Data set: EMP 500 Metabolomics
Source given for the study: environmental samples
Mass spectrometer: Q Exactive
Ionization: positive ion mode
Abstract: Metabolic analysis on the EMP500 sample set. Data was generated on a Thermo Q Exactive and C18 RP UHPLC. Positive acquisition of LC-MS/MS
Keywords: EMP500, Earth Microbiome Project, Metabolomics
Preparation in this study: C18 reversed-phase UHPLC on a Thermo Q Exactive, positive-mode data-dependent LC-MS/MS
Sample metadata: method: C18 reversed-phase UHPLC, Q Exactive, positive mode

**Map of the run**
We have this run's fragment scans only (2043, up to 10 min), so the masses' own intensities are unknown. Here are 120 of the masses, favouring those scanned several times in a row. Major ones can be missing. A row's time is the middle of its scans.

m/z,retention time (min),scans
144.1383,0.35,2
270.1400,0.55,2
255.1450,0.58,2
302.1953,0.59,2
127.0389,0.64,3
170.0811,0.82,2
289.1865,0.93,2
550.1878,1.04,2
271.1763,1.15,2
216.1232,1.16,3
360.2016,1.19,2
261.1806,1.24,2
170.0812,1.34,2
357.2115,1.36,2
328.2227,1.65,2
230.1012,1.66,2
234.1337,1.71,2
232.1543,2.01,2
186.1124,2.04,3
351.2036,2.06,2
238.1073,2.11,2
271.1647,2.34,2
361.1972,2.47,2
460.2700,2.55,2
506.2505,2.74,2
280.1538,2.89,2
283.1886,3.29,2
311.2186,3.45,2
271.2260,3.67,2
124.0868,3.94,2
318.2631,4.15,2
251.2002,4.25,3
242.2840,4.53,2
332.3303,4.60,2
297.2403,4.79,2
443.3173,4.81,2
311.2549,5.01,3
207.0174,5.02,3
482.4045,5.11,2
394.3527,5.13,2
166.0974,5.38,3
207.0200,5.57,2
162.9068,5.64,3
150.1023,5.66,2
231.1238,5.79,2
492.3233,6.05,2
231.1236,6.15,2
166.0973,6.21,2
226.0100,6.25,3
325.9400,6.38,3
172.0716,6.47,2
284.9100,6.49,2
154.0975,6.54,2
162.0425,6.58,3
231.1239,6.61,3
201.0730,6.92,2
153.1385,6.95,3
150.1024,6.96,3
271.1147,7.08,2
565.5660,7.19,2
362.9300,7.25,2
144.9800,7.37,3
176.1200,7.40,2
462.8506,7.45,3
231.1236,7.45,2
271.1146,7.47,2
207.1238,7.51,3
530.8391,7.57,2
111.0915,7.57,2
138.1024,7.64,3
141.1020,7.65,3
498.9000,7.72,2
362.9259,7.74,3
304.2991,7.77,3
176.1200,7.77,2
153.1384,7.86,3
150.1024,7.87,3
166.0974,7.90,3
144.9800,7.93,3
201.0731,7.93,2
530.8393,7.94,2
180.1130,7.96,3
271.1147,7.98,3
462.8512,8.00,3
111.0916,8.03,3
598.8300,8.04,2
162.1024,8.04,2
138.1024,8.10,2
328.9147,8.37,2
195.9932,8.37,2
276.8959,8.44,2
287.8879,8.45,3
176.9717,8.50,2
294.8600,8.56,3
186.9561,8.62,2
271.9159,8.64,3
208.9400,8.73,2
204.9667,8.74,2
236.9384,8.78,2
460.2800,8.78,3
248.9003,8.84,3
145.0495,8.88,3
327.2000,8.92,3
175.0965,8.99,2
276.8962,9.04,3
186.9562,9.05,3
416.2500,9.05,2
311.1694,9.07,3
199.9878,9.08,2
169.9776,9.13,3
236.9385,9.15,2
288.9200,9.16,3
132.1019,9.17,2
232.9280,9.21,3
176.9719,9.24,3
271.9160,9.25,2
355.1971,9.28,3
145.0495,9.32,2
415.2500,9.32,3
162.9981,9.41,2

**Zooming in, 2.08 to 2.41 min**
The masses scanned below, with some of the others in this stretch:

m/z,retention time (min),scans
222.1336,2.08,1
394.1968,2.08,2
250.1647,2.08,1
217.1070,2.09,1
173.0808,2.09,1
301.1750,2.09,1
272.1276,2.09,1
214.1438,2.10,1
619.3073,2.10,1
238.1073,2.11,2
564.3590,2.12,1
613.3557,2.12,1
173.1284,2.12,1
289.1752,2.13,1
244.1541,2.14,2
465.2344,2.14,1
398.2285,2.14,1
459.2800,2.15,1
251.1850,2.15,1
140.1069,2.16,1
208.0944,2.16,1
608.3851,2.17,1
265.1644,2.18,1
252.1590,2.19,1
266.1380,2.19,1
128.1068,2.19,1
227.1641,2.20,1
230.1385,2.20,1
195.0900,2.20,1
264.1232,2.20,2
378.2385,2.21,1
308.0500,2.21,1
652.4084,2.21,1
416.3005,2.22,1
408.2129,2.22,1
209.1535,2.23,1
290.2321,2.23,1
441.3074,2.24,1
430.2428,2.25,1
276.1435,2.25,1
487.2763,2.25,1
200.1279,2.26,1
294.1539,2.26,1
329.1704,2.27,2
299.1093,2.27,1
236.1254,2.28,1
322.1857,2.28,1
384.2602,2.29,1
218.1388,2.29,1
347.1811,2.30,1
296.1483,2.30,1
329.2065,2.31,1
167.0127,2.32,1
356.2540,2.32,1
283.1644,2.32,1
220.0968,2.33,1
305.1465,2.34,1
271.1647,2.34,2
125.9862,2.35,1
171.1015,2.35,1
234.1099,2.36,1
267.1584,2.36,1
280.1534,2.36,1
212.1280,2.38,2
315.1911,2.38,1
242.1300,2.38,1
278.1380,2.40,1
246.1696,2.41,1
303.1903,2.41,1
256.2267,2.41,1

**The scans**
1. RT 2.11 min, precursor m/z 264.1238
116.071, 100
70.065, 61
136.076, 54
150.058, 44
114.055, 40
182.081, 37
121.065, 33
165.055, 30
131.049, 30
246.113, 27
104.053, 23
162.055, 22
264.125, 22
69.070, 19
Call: Likely formula C14H17NO4 ([M+H]+, ion C14H18NO4+). Confidence 0.74. Likely class: Carboxylic acids and derivatives.
Peaks: 264.125 precursor; 246.113 C14H16NO3+ (loss of H2O); 182.081 C9H12NO3+ (loss of C5H6O); 165.055 C9H9O3+ (loss of C5H9NO); 162.055 C9H8NO2+ (loss of C5H10O2); 136.076 C8H10NO+ (loss of C6H8O3); 131.049 C9H7O+ (loss of C5H11NO3); 121.065 C8H9O+ (loss of C6H9NO3); 116.071 C5H10NO2+ (loss of C9H8O2); 114.055 C5H8NO2+ (loss of C9H10O2); 70.065 C4H8N+ (loss of C10H10O4); 69.070 C5H9+ (loss of C9H9NO4)

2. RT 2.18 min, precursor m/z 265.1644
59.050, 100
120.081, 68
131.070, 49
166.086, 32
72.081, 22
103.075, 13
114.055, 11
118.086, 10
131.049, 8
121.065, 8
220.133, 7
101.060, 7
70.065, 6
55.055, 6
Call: Low-mass fragments fit 120.081 C8H10N+, 118.086 C5H12NO2+, 114.055 C5H8NO2+, 72.081 C4H10N+, 70.065 C4H8N+, 59.050 C3H7O+, 55.055 C4H7+.

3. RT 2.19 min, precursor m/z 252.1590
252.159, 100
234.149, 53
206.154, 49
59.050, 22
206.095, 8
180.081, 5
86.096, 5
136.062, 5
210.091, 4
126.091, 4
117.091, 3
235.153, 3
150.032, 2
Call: Likely formula C14H21NO3 ([M+H]+, ion C14H22NO3+). Confidence 0.87.
Peaks: 252.159 precursor; 234.149 C14H20NO2+ (loss of H2O); 206.154 C13H20NO+ (loss of CH2O2); 206.095 C12H14O3+•; 126.091 C7H12NO+ (loss of C7H10O2); 117.091 C6H13O2+ (loss of C8H9NO); 86.096 C5H12N+ (loss of C9H10O3); 59.050 C3H7O+ (loss of C11H15NO2)
Structure candidates for C14H21NO3 [M+H]+, most likely first: CC(C)CC(NCCc1ccc(O)cc1)C(=O)O (10%); 8-(5-hydroxy-6-methyl-2-pyridinyl)octanoic acid, Cc1nc(CCCCCCCC(=O)O)ccc1O (6%); 2-[(2-hydroxy-2-phenylethyl)amino]-4-methylpentanoic acid, CC(C)CC(NCC(O)c1ccccc1)C(=O)O (5%); other (79%)

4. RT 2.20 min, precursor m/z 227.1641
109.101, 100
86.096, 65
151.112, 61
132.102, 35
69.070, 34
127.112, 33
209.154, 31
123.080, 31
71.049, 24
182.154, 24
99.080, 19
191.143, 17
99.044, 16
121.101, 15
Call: Neutral losses: H2O to 209.154, 2 H2O to 191.143. Low-mass fragments fit 151.112 C10H15O+, 121.101 C9H13+, 109.101 C8H13+, 71.049 C4H7O+, 69.070 C5H9+.

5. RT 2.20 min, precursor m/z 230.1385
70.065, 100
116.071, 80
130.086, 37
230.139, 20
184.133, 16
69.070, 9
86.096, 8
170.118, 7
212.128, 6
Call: Likely formula C11H19NO4 ([M+H]+, ion C11H20NO4+). Confidence 0.96. Likely class: Carboxylic acids and derivatives.
Peaks: 230.139 precursor; 212.128 C11H18NO3+ (loss of H2O); 184.133 C10H18NO2+ (loss of CH2O2); 170.118 C9H16NO2+ (loss of C2H4O2); 130.086 C6H12NO2+ (loss of C5H8O2); 116.071 C5H10NO2+ (loss of C6H10O2); 86.096 C5H12N+ (loss of C6H8O4); 70.065 C4H8N+ (loss of C7H12O4); 69.070 C5H9+ (loss of C6H11NO4)
Structure candidates for C11H19NO4 [M+H]+, most likely first: CCCC(O)CC(=O)N1CCCC1C(=O)O (in silico) (9%); CC(C)CC(O)C(=O)N1CCCC1C(=O)O (in silico) (5%); other (86%)

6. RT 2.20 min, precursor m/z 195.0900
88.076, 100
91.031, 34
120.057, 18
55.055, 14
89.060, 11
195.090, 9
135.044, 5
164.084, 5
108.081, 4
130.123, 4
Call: Neutral losses: C2H5NO2 to 120.057. Low-mass fragments fit 89.060 C4H9O2+, 88.076 C4H10NO+, 55.055 C4H7+.

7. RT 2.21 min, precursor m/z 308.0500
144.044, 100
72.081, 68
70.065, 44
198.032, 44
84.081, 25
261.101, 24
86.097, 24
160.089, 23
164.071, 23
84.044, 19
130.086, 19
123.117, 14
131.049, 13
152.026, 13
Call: [M+H]+ of C15H14ClNO2S; best candidate, uncertain: Clopidogrel carboxylic acid, O=C(O)C(c1ccccc1Cl)N1CCc2sccc2C1. Confidence 0.52.
Peaks: 198.032 C9H9ClNO2+ (loss of C6H6S); 164.071 C9H10NO2+ (loss of C6H5ClS); 152.026 C8H7ClN+ (loss of C7H8O2S); 144.044 C9H6NO+ (loss of C6H9ClOS); 131.049 C9H7O+ (loss of C6H8ClNOS); 84.081 C5H10N+; 84.044 C4H6NO+; 72.081 C4H10N+; 70.065 C4H8N+
Structure candidates for C15H14ClNO2S [M+H]+, most likely first: Clopidogrel carboxylic acid, O=C(O)C(c1ccccc1Cl)N1CCc2sccc2C1 (52%); O=C(O)C(c1ccc(Cl)cc1)N1CCc2sccc2C1 (in silico) (3%); other (45%)

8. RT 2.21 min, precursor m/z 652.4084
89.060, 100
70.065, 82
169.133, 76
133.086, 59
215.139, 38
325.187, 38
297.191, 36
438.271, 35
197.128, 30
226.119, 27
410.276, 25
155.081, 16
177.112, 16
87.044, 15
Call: Ion formula probably C28H62NO15+. Confidence 0.58.
Peaks: 325.187 C14H29O8+; 297.191 C13H29O7+; 226.119 C12H18O4+•; 177.112 C8H17O4+; 133.086 C6H13O3+; 89.060 C4H9O2+; 87.044 C4H7O2+

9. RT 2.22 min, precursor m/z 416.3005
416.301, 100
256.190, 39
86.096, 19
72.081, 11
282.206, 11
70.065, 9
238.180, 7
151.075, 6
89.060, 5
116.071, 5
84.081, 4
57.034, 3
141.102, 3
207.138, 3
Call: Ion formula probably C22H42NO6+. The call may need more than this one scan. Confidence 0.55.
Peaks: 416.301 precursor; 282.206 C16H28NO3+ (loss of C6H14O3); 256.190 C14H26NO3+ (loss of C8H16O3); 238.180 C14H24NO2+ (loss of C8H18O4); 207.138 C13H19O2+; 151.075 C9H11O2+; 57.034 C3H5O+

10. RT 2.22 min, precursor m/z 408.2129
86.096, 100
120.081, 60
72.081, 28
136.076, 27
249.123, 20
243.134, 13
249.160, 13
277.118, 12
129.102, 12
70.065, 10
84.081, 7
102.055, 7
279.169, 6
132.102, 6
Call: Likely formula C20H29N3O6 ([M+H]+, ion C20H30N3O6+). Confidence 0.97. Likely class: Polypeptides.
Peaks: 279.169 C15H23N2O3+ (loss of C5H7NO3); 277.118 C14H17N2O4+ (loss of C6H13NO2); 249.160 C14H21N2O2+ (loss of C6H9NO4); 249.123 C13H17N2O3+ (loss of C7H13NO3); 243.134 C11H19N2O4+ (loss of C9H11NO2); 136.076 C8H10NO+; 132.102 C6H14NO2+; 129.102 C6H13N2O+; 120.081 C8H10N+; 102.055 C4H8NO2+; 86.096 C5H12N+; 84.081 C5H10N+; 72.081 C4H10N+; 70.065 C4H8N+
Structure candidates for C20H29N3O6 [M+H]+, most likely first: Glu-Leu-Phe, CC(C)CC(NC(=O)C(N)CCC(=O)O)C(=O)NC(Cc1ccccc1)C(=O)O (8%); Glu-Ile-Phe, CCC(C)C(NC(=O)C(N)CCC(=O)O)C(=O)NC(Cc1ccccc1)C(=O)O (3%); other (89%)

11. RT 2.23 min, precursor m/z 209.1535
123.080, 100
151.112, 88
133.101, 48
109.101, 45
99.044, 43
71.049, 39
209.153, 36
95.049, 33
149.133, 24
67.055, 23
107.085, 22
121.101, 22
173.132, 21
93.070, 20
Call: The ion is best explained as C13H21O2+.
Peaks: 209.153 precursor; 173.132 C13H17+ (loss of 2 H2O); 151.112 C10H15O+ (loss of C3H6O); 149.133 C11H17+ (loss of C2H4O2); 133.101 C10H13+ (loss of C3H8O2); 123.080 C8H11O+ (loss of C5H10O); 121.101 C9H13+ (loss of C4H8O2); 109.101 C8H13+ (loss of C5H8O2); 107.085 C8H11+ (loss of C5H10O2); 99.044 C5H7O2+ (loss of C8H14); 95.049 C6H7O+ (loss of C7H14O); 93.070 C7H9+ (loss of C6H12O2); 71.049 C4H7O+ (loss of C9H14O); 67.055 C5H7+ (loss of C8H14O2)

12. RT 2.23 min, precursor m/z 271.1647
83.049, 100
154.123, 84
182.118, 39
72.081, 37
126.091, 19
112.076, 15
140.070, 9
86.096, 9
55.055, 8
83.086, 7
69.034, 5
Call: Likely formula C13H22N2O4 ([M+H]+, ion C13H23N2O4+). Confidence 0.85. Likely class: Carboxylic acids and derivatives.
Peaks: 182.118 C10H16NO2+ (loss of C3H7NO2); 154.123 C9H16NO+ (loss of C4H7NO3); 140.070 C7H10NO2+ (loss of C6H13NO2); 126.091 C7H12NO+ (loss of C6H11NO3); 112.076 C6H10NO+ (loss of C7H13NO3); 86.096 C5H12N+ (loss of C8H11NO4); 83.086 C6H11+ (loss of C7H12N2O4); 83.049 C5H7O+ (loss of C8H16N2O3); 72.081 C4H10N+ (loss of C9H13NO4); 69.034 C4H5O+; 55.055 C4H7+

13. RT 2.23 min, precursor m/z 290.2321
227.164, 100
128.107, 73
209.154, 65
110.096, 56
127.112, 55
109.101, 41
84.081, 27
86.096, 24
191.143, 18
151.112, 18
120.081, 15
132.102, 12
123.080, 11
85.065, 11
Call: Ion formula probably C15H32NO4+. Confidence 0.85.
Peaks: 227.164 C13H23O3+; 209.154 C13H21O2+; 191.143 C13H19O+; 151.112 C10H15O+; 127.112 C8H15O+ (loss of C7H17NO3); 123.080 C8H11O+; 109.101 C8H13+; 85.065 C5H9O+

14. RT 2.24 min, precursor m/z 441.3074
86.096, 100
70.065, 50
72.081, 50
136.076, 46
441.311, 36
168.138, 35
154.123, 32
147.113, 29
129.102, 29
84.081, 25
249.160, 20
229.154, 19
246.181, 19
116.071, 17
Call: Likely formula C22H40N4O5 ([M+H]+, ion C22H41N4O5+). Confidence 0.92.
Peaks: 441.311 precursor; 249.160 C14H21N2O2+ (loss of C8H20N2O3); 246.181 C11H24N3O3+ (loss of C11H17NO2); 229.154 C11H21N2O3+; 168.138 C10H18NO+; 154.123 C9H16NO+; 147.113 C6H15N2O2+; 136.076 C8H10NO+; 129.102 C6H13N2O+; 116.071 C5H10NO2+; 86.096 C5H12N+; 84.081 C5H10N+; 72.081 C4H10N+; 70.065 C4H8N+

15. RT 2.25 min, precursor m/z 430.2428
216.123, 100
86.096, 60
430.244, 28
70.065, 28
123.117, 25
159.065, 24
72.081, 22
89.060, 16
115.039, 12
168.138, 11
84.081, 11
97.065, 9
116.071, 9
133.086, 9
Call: Ion formula probably C21H36NO8+. Confidence 0.58.
Peaks: 430.244 precursor; 216.123 C10H18NO4+; 168.138 C10H18NO+; 159.065 C7H11O4+; 133.086 C6H13O3+; 123.117 C9H15+; 116.071 C5H10NO2+; 115.039 C5H7O3+; 97.065 C6H9O+; 89.060 C4H9O2+; 86.096 C5H12N+; 84.081 C5H10N+; 72.081 C4H10N+; 70.065 C4H8N+
Structure candidates for C21H35NO8 [M+H]+, most likely first: CC1(C)CC(OC(=O)CCCC(=O)O)CC(C)(C)N1CCOC(=O)CCCC(=O)O (in silico) (14%); other (86%)

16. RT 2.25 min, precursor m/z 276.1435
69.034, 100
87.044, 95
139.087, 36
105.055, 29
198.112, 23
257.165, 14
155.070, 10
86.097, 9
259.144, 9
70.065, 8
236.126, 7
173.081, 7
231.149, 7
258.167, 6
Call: Ion formula probably C12H22NO6+. Confidence 0.59.
Peaks: 198.112 C10H16NO3+ (loss of C2H6O3); 173.081 C8H13O4+ (loss of C4H9NO2); 155.070 C8H11O3+ (loss of C4H11NO3); 105.055 C4H9O3+ (loss of C8H13NO3); 87.044 C4H7O2+ (loss of C8H15NO4); 86.097 C5H12N+ (loss of C7H10O6); 70.065 C4H8N+; 69.034 C4H5O+

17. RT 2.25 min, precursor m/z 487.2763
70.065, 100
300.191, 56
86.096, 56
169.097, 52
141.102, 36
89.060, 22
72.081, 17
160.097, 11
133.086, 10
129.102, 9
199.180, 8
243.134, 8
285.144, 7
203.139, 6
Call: Low-mass fragments fit 160.097 C7H14NO3+, 133.086 C6H13O3+, 89.060 C4H9O2+, 86.096 C5H12N+, 72.081 C4H10N+, 70.065 C4H8N+. Ranked ion formulas (unconfirmed): C22H39N4O8+, score 0.18.

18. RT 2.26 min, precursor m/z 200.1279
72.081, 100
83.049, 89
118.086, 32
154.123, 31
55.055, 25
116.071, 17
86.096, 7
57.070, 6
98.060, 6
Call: Likely formula C10H17NO3 ([M+H]+, ion C10H18NO3+). Confidence 0.95. Likely class: Carboxylic acids and derivatives.
Peaks: 154.123 C9H16NO+ (loss of CH2O2); 118.086 C5H12NO2+ (loss of C5H6O); 116.071 C5H10NO2+ (loss of C5H8O); 98.060 C5H8NO+ (loss of C5H10O2); 86.096 C5H12N+ (loss of C5H6O3); 83.049 C5H7O+ (loss of C5H11NO2); 72.081 C4H10N+ (loss of C6H8O3); 57.070 C4H9+ (loss of C6H9NO3); 55.055 C4H7+ (loss of C6H11NO3)

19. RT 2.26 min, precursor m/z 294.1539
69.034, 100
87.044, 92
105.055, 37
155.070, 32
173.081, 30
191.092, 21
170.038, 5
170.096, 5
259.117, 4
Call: [M+NH4]+ of C12H20O7, probably 3R-[3R-(3R-Hydroxybutyryloxy)-butyryloxy)buteric acid, CC(O)CC(=O)OC(C)CC(=O)OC(C)CC(=O)O. Confidence 0.71.
Peaks: 259.117 C12H19O6+ (loss of H2O + NH3); 191.092 C8H15O5+ (loss of C4H9NO2); 173.081 C8H13O4+ (loss of C4H11NO3); 155.070 C8H11O3+; 105.055 C4H9O3+ (loss of C8H15NO4); 87.044 C4H7O2+; 69.034 C4H5O+
Structure candidates for C12H20O7 [M+NH4]+, most likely first: 3R-[3R-(3R-Hydroxybutyryloxy)-butyryloxy)buteric acid, CC(O)CC(=O)OC(C)CC(=O)OC(C)CC(=O)O (71%); 2-[3-(4-hydroxybutanoyloxy)butanoyloxy]butanoic acid, CCC(OC(=O)CC(C)OC(=O)CCCO)C(=O)O (4%); other (25%)

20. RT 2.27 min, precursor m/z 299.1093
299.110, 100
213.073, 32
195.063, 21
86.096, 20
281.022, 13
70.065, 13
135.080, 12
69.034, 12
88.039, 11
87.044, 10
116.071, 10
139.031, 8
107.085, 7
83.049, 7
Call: Comes out with scan 19, and the two masses fit one molecule, C12H20O7, as [M+NH4]+ there and [M+Na]+ here. Without that clue: Low-mass fragments fit 107.085 C8H11+, 88.039 C3H6NO2+, 87.044 C4H7O2+, 86.096 C5H12N+, 83.049 C5H7O+, 70.065 C4H8N+, 69.034 C4H5O+.

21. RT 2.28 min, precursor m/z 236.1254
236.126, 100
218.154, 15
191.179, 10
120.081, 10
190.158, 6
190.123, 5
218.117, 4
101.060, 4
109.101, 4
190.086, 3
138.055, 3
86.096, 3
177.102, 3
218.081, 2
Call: Ion formula C11H19NNaO3+; adduct and structure open. Another ion of the same compound would help confirm this.

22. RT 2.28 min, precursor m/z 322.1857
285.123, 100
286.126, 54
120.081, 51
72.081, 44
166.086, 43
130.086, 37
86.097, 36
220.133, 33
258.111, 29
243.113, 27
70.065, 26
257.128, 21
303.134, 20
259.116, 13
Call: Ion formula probably C14H28NO7+. A better scan would help confirm this. Confidence 0.80.
Peaks: 258.111 C12H18O6+•; 220.133 C13H18NO2+; 166.086 C9H12NO2+; 130.086 C6H12NO2+ (loss of C8H16O5); 120.081 C8H10N+; 86.097 C5H12N+; 72.081 C4H10N+; 70.065 C4H8N+

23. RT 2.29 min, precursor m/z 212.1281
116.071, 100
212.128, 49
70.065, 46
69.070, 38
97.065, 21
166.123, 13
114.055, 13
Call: Likely formula C11H17NO3 ([M+H]+, ion C11H18NO3+). Confidence 0.91. Likely class: Carboxylic acids and derivatives.
Peaks: 212.128 precursor; 166.123 C10H16NO+ (loss of CH2O2); 116.071 C5H10NO2+ (loss of C6H8O); 114.055 C5H8NO2+ (loss of C6H10O); 97.065 C6H9O+ (loss of C5H9NO2); 70.065 C4H8N+ (loss of C7H10O3); 69.070 C5H9+ (loss of C6H9NO3)
Structure candidates for C11H17NO3 [M+H]+, most likely first: CCCC=CC(=O)N1CCCC1C(=O)O (in silico) (13%); other (87%)

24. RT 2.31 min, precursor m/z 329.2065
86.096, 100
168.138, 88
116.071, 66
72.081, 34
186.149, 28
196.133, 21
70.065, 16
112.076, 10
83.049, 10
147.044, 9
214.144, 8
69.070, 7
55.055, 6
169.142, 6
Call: Likely formula C16H28N2O5 ([M+H]+, ion C16H29N2O5+). Confidence 0.83. Likely class: Carboxylic acids and derivatives.
Peaks: 214.144 C11H20NO3+ (loss of C5H9NO2); 196.133 C11H18NO2+ (loss of C5H11NO3); 186.149 C10H20NO2+ (loss of C6H9NO3); 168.138 C10H18NO+ (loss of C6H11NO4); 147.044 C9H7O2+; 116.071 C5H10NO2+; 112.076 C6H10NO+; 86.096 C5H12N+; 83.049 C5H7O+; 72.081 C4H10N+; 70.065 C4H8N+; 69.070 C5H9+; 55.055 C4H7+

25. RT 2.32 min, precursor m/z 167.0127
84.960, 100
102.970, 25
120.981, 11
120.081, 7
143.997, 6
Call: Likely calcium adduct ion: CaC5H7N2O2+. Confidence 0.86.

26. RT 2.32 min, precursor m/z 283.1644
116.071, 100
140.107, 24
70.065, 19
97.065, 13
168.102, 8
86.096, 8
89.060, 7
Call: Likely formula C14H22N2O4 ([M+H]+, ion C14H23N2O4+). Confidence 0.81. Likely class: Carboxylic acids and derivatives.
Peaks: 168.102 C9H14NO2+ (loss of C5H9NO2); 140.107 C8H14NO+ (loss of C6H9NO3); 116.071 C5H10NO2+ (loss of C9H13NO2); 97.065 C6H9O+ (loss of C8H14N2O3); 86.096 C5H12N+ (loss of C9H11NO4); 70.065 C4H8N+
Structure candidates for C14H22N2O4 [M+H]+, most likely first: CCCC=CC(=O)NC(C)C(=O)N1CCCC1C(=O)O (in silico) (11%); C=CC(=O)NC(C(=O)N1CCCC1C(=O)O)C(C)CC (in silico) (3%); other (86%)

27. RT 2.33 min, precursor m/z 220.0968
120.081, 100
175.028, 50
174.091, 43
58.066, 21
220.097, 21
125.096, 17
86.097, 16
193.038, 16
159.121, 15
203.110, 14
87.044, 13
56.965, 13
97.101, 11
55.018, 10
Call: Ion formula C12H14NO3+; adduct and structure open. Confidence 0.99.
Peaks: 220.097 precursor; 174.091 C11H12NO+ (loss of CH2O2); 120.081 C8H10N+ (loss of C4H4O3); 87.044 C4H7O2+ (loss of C8H7NO); 58.066 C3H8N+ (loss of C9H6O3); 55.018 C3H3O+ (loss of C9H11NO2)

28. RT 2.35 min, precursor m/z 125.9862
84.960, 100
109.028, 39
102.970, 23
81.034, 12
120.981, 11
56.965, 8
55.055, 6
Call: Likely calcium adduct ion: CaC3H4NO2+. Confidence 0.65.

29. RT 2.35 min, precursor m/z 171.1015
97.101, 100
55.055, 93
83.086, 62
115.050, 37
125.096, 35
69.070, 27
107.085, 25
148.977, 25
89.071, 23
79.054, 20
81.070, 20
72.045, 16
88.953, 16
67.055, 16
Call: Ion formula C9H15O3+; adduct and structure open. Confidence 1.00. Likely class: Lactones.
Peaks: 125.096 C8H13O+ (loss of CH2O2); 107.085 C8H11+ (loss of CH2O2 + H2O); 97.101 C7H13+ (loss of C2H2O3); 83.086 C6H11+ (loss of C3H4O3); 81.070 C6H9+ (loss of C3H6O3); 79.054 C6H7+ (loss of C3H8O3); 69.070 C5H9+ (loss of C4H6O3); 67.055 C5H7+ (loss of C4H8O3); 55.055 C4H7+ (loss of C5H8O3)

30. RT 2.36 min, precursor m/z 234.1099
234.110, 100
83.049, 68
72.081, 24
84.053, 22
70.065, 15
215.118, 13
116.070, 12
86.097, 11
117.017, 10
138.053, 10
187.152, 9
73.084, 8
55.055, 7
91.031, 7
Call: Appears at about the same time as scan 23, and together they fit one molecule, C11H17NO3, as [M+H]+ there and [M+Na]+ here. So this ion is probably C11H17NNaO3+.
Peaks: 234.110 precursor; 138.053 C5H9NNaO2+ (loss of C6H8O); 116.070 C5H10NO2+ (loss of C6H7NaO); 86.097 C5H12N+ (loss of C6H5NaO3); 83.049 C5H7O+ (loss of C6H10NNaO2); 72.081 C4H10N+ (loss of C7H7NaO3); 70.065 C4H8N+ (loss of C7H9NaO3); 55.055 C4H7+ (loss of C7H10NNaO3)

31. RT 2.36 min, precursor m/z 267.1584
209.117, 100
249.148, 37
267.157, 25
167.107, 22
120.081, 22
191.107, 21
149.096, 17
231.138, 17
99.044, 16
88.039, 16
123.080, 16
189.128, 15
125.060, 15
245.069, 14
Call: The ion is best explained as C15H23O4+.
Peaks: 267.157 precursor; 249.148 C15H21O3+ (loss of H2O); 231.138 C15H19O2+ (loss of 2 H2O); 209.117 C12H17O3+ (loss of C3H6O); 191.107 C12H15O2+ (loss of C3H8O2); 189.128 C13H17O+ (loss of C2H6O3); 167.107 C10H15O2+ (loss of C5H8O2); 149.096 C10H13O+ (loss of C5H10O3); 125.060 C7H9O2+ (loss of C8H14O2); 123.080 C8H11O+ (loss of C7H12O3); 99.044 C5H7O2+ (loss of C10H16O2)

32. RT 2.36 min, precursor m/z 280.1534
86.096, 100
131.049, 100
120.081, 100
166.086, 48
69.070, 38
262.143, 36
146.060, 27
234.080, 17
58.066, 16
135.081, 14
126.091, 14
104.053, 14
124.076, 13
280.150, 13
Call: Ion formula C15H22NO4+; adduct and structure open. Confidence 0.99.
Peaks: 262.143 C15H20NO3+ (loss of H2O); 166.086 C9H12NO2+ (loss of C6H10O2); 146.060 C9H8NO+ (loss of C6H14O3); 135.081 C9H11O+ (loss of C6H11NO3); 131.049 C9H7O+ (loss of C6H15NO3); 126.091 C7H12NO+ (loss of C8H10O3); 124.076 C7H10NO+ (loss of C8H12O3); 120.081 C8H10N+ (loss of C7H12O4); 86.096 C5H12N+ (loss of C10H10O4); 69.070 C5H9+; 58.066 C3H8N+

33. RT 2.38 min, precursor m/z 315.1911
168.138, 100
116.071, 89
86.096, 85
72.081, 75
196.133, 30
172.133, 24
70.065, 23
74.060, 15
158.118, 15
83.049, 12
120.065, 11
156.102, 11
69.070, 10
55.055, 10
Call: Likely formula C15H26N2O5 ([M+H]+, ion C15H27N2O5+). Confidence 0.83. Likely class: Carboxylic acids and derivatives.
Peaks: 196.133 C11H18NO2+ (loss of C4H9NO3); 172.133 C9H18NO2+ (loss of C6H9NO3); 168.138 C10H18NO+ (loss of C5H9NO4); 158.118 C8H16NO2+ (loss of C7H11NO3); 156.102 C8H14NO2+ (loss of C7H13NO3); 120.065 C4H10NO3+ (loss of C11H17NO2); 116.071 C5H10NO2+ (loss of C10H17NO3); 86.096 C5H12N+; 83.049 C5H7O+; 74.060 C3H8NO+; 72.081 C4H10N+; 70.065 C4H8N+; 69.070 C5H9+; 55.055 C4H7+
Structure candidates for C15H26N2O5 [M+H]+, most likely first: CC(C)C(NC(=O)OC(C)(C)C)C(=O)N1CCCC1C(=O)O (14%); CCC(O)C(=O)NC(C(=O)N1CCCC1C(=O)O)C(C)CC (11%); CCC(C)C(NC(=O)CC(C)O)C(=O)N1CCCC1C(=O)O (5%); other (70%)

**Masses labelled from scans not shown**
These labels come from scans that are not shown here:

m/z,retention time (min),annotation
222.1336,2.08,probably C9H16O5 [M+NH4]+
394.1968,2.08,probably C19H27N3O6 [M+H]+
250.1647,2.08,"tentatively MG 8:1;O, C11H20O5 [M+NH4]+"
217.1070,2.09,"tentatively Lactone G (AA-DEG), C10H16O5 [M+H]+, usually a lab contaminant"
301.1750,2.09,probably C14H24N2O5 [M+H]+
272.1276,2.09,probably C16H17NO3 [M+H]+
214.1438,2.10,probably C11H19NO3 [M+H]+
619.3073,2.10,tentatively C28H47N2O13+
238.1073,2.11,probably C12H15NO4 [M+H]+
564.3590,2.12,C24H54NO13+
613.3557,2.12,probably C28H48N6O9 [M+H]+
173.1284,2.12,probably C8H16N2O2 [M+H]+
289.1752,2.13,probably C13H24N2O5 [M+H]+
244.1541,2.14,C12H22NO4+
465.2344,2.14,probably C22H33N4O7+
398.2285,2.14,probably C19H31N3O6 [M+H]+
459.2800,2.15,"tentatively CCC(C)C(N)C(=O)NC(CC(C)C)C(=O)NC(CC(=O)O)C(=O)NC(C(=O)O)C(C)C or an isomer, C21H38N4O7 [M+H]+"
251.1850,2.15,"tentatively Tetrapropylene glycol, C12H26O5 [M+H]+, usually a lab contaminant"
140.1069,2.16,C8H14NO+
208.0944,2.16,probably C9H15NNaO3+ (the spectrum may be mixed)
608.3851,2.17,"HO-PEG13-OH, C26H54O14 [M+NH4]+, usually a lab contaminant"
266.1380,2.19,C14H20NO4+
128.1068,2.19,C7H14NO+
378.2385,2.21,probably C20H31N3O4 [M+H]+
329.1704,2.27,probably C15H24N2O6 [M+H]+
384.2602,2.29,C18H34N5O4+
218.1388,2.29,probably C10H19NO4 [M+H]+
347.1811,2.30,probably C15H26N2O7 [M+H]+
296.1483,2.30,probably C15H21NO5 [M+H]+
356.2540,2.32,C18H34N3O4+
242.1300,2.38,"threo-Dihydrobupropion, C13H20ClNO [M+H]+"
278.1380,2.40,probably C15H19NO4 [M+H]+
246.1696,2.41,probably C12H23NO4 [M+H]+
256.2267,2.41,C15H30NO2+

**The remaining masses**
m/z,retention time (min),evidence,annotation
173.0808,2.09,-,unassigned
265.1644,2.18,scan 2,unassigned
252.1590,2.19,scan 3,probably C14H21NO3 [M+H]+
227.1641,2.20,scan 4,unassigned
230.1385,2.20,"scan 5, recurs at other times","probably C11H19NO4 [M+H]+ (perhaps background, or a peak's tail)"
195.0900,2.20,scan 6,unassigned
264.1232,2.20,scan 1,probably C14H17NO4 [M+H]+
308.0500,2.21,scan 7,"tentatively Clopidogrel carboxylic acid, C15H14ClNO2S [M+H]+"
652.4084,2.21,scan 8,tentatively C28H62NO15+
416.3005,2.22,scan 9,tentatively C22H42NO6+
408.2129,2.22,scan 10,probably C20H29N3O6 [M+H]+
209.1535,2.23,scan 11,C13H21O2+
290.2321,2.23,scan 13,tentatively C15H32NO4+
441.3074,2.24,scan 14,probably C22H40N4O5 [M+H]+
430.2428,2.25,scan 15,tentatively C21H36NO8+
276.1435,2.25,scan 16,tentatively C12H22NO6+
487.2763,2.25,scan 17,unassigned
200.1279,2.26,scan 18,probably C10H17NO3 [M+H]+
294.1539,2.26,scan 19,"likely 3R-[3R-(3R-Hydroxybutyryloxy)-butyryloxy)buteric acid, C12H20O7 [M+NH4]+"
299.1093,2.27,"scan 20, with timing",probably [M+Na]+ of the molecule that gives 294.1539 (C12H20O7)
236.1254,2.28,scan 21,probably C11H19NNaO3+
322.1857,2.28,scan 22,tentatively C14H28NO7+
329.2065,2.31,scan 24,probably C16H28N2O5 [M+H]+
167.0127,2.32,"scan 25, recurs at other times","probably a calcium adduct ion (perhaps background, or a peak's tail)"
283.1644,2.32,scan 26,probably C14H22N2O4 [M+H]+
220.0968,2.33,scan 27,C12H14NO3+
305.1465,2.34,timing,probably [M+Na]+ of the molecule that gives 283.1644 (C14H22N2O4)
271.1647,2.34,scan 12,probably C13H22N2O4 [M+H]+
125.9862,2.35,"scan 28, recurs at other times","probably a calcium adduct ion (perhaps background, or a peak's tail)"
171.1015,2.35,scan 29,C9H15O3+
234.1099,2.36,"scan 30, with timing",probably [M+Na]+ of the molecule that gives 212.1280 (C11H17NO3)
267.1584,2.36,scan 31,C15H23O4+
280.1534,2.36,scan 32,C15H22NO4+
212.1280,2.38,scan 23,probably C11H17NO3 [M+H]+
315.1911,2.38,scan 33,probably C15H26N2O5 [M+H]+
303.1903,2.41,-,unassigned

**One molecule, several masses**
- At 2.26 min, 2 masses probably come from one molecule, likely 3R-[3R-(3R-Hydroxybutyryloxy)-butyryloxy)buteric acid (C12H20O7): 294.1539 [M+NH4]+ and 299.1093 [M+Na]+.
- At 2.32 min, 2 masses probably come from one molecule, C14H22N2O4: 283.1644 [M+H]+ and 305.1465 [M+Na]+.
- At 2.38 min, 2 masses probably come from one molecule, C11H17NO3: 212.1280 [M+H]+ and 234.1099 [M+Na]+.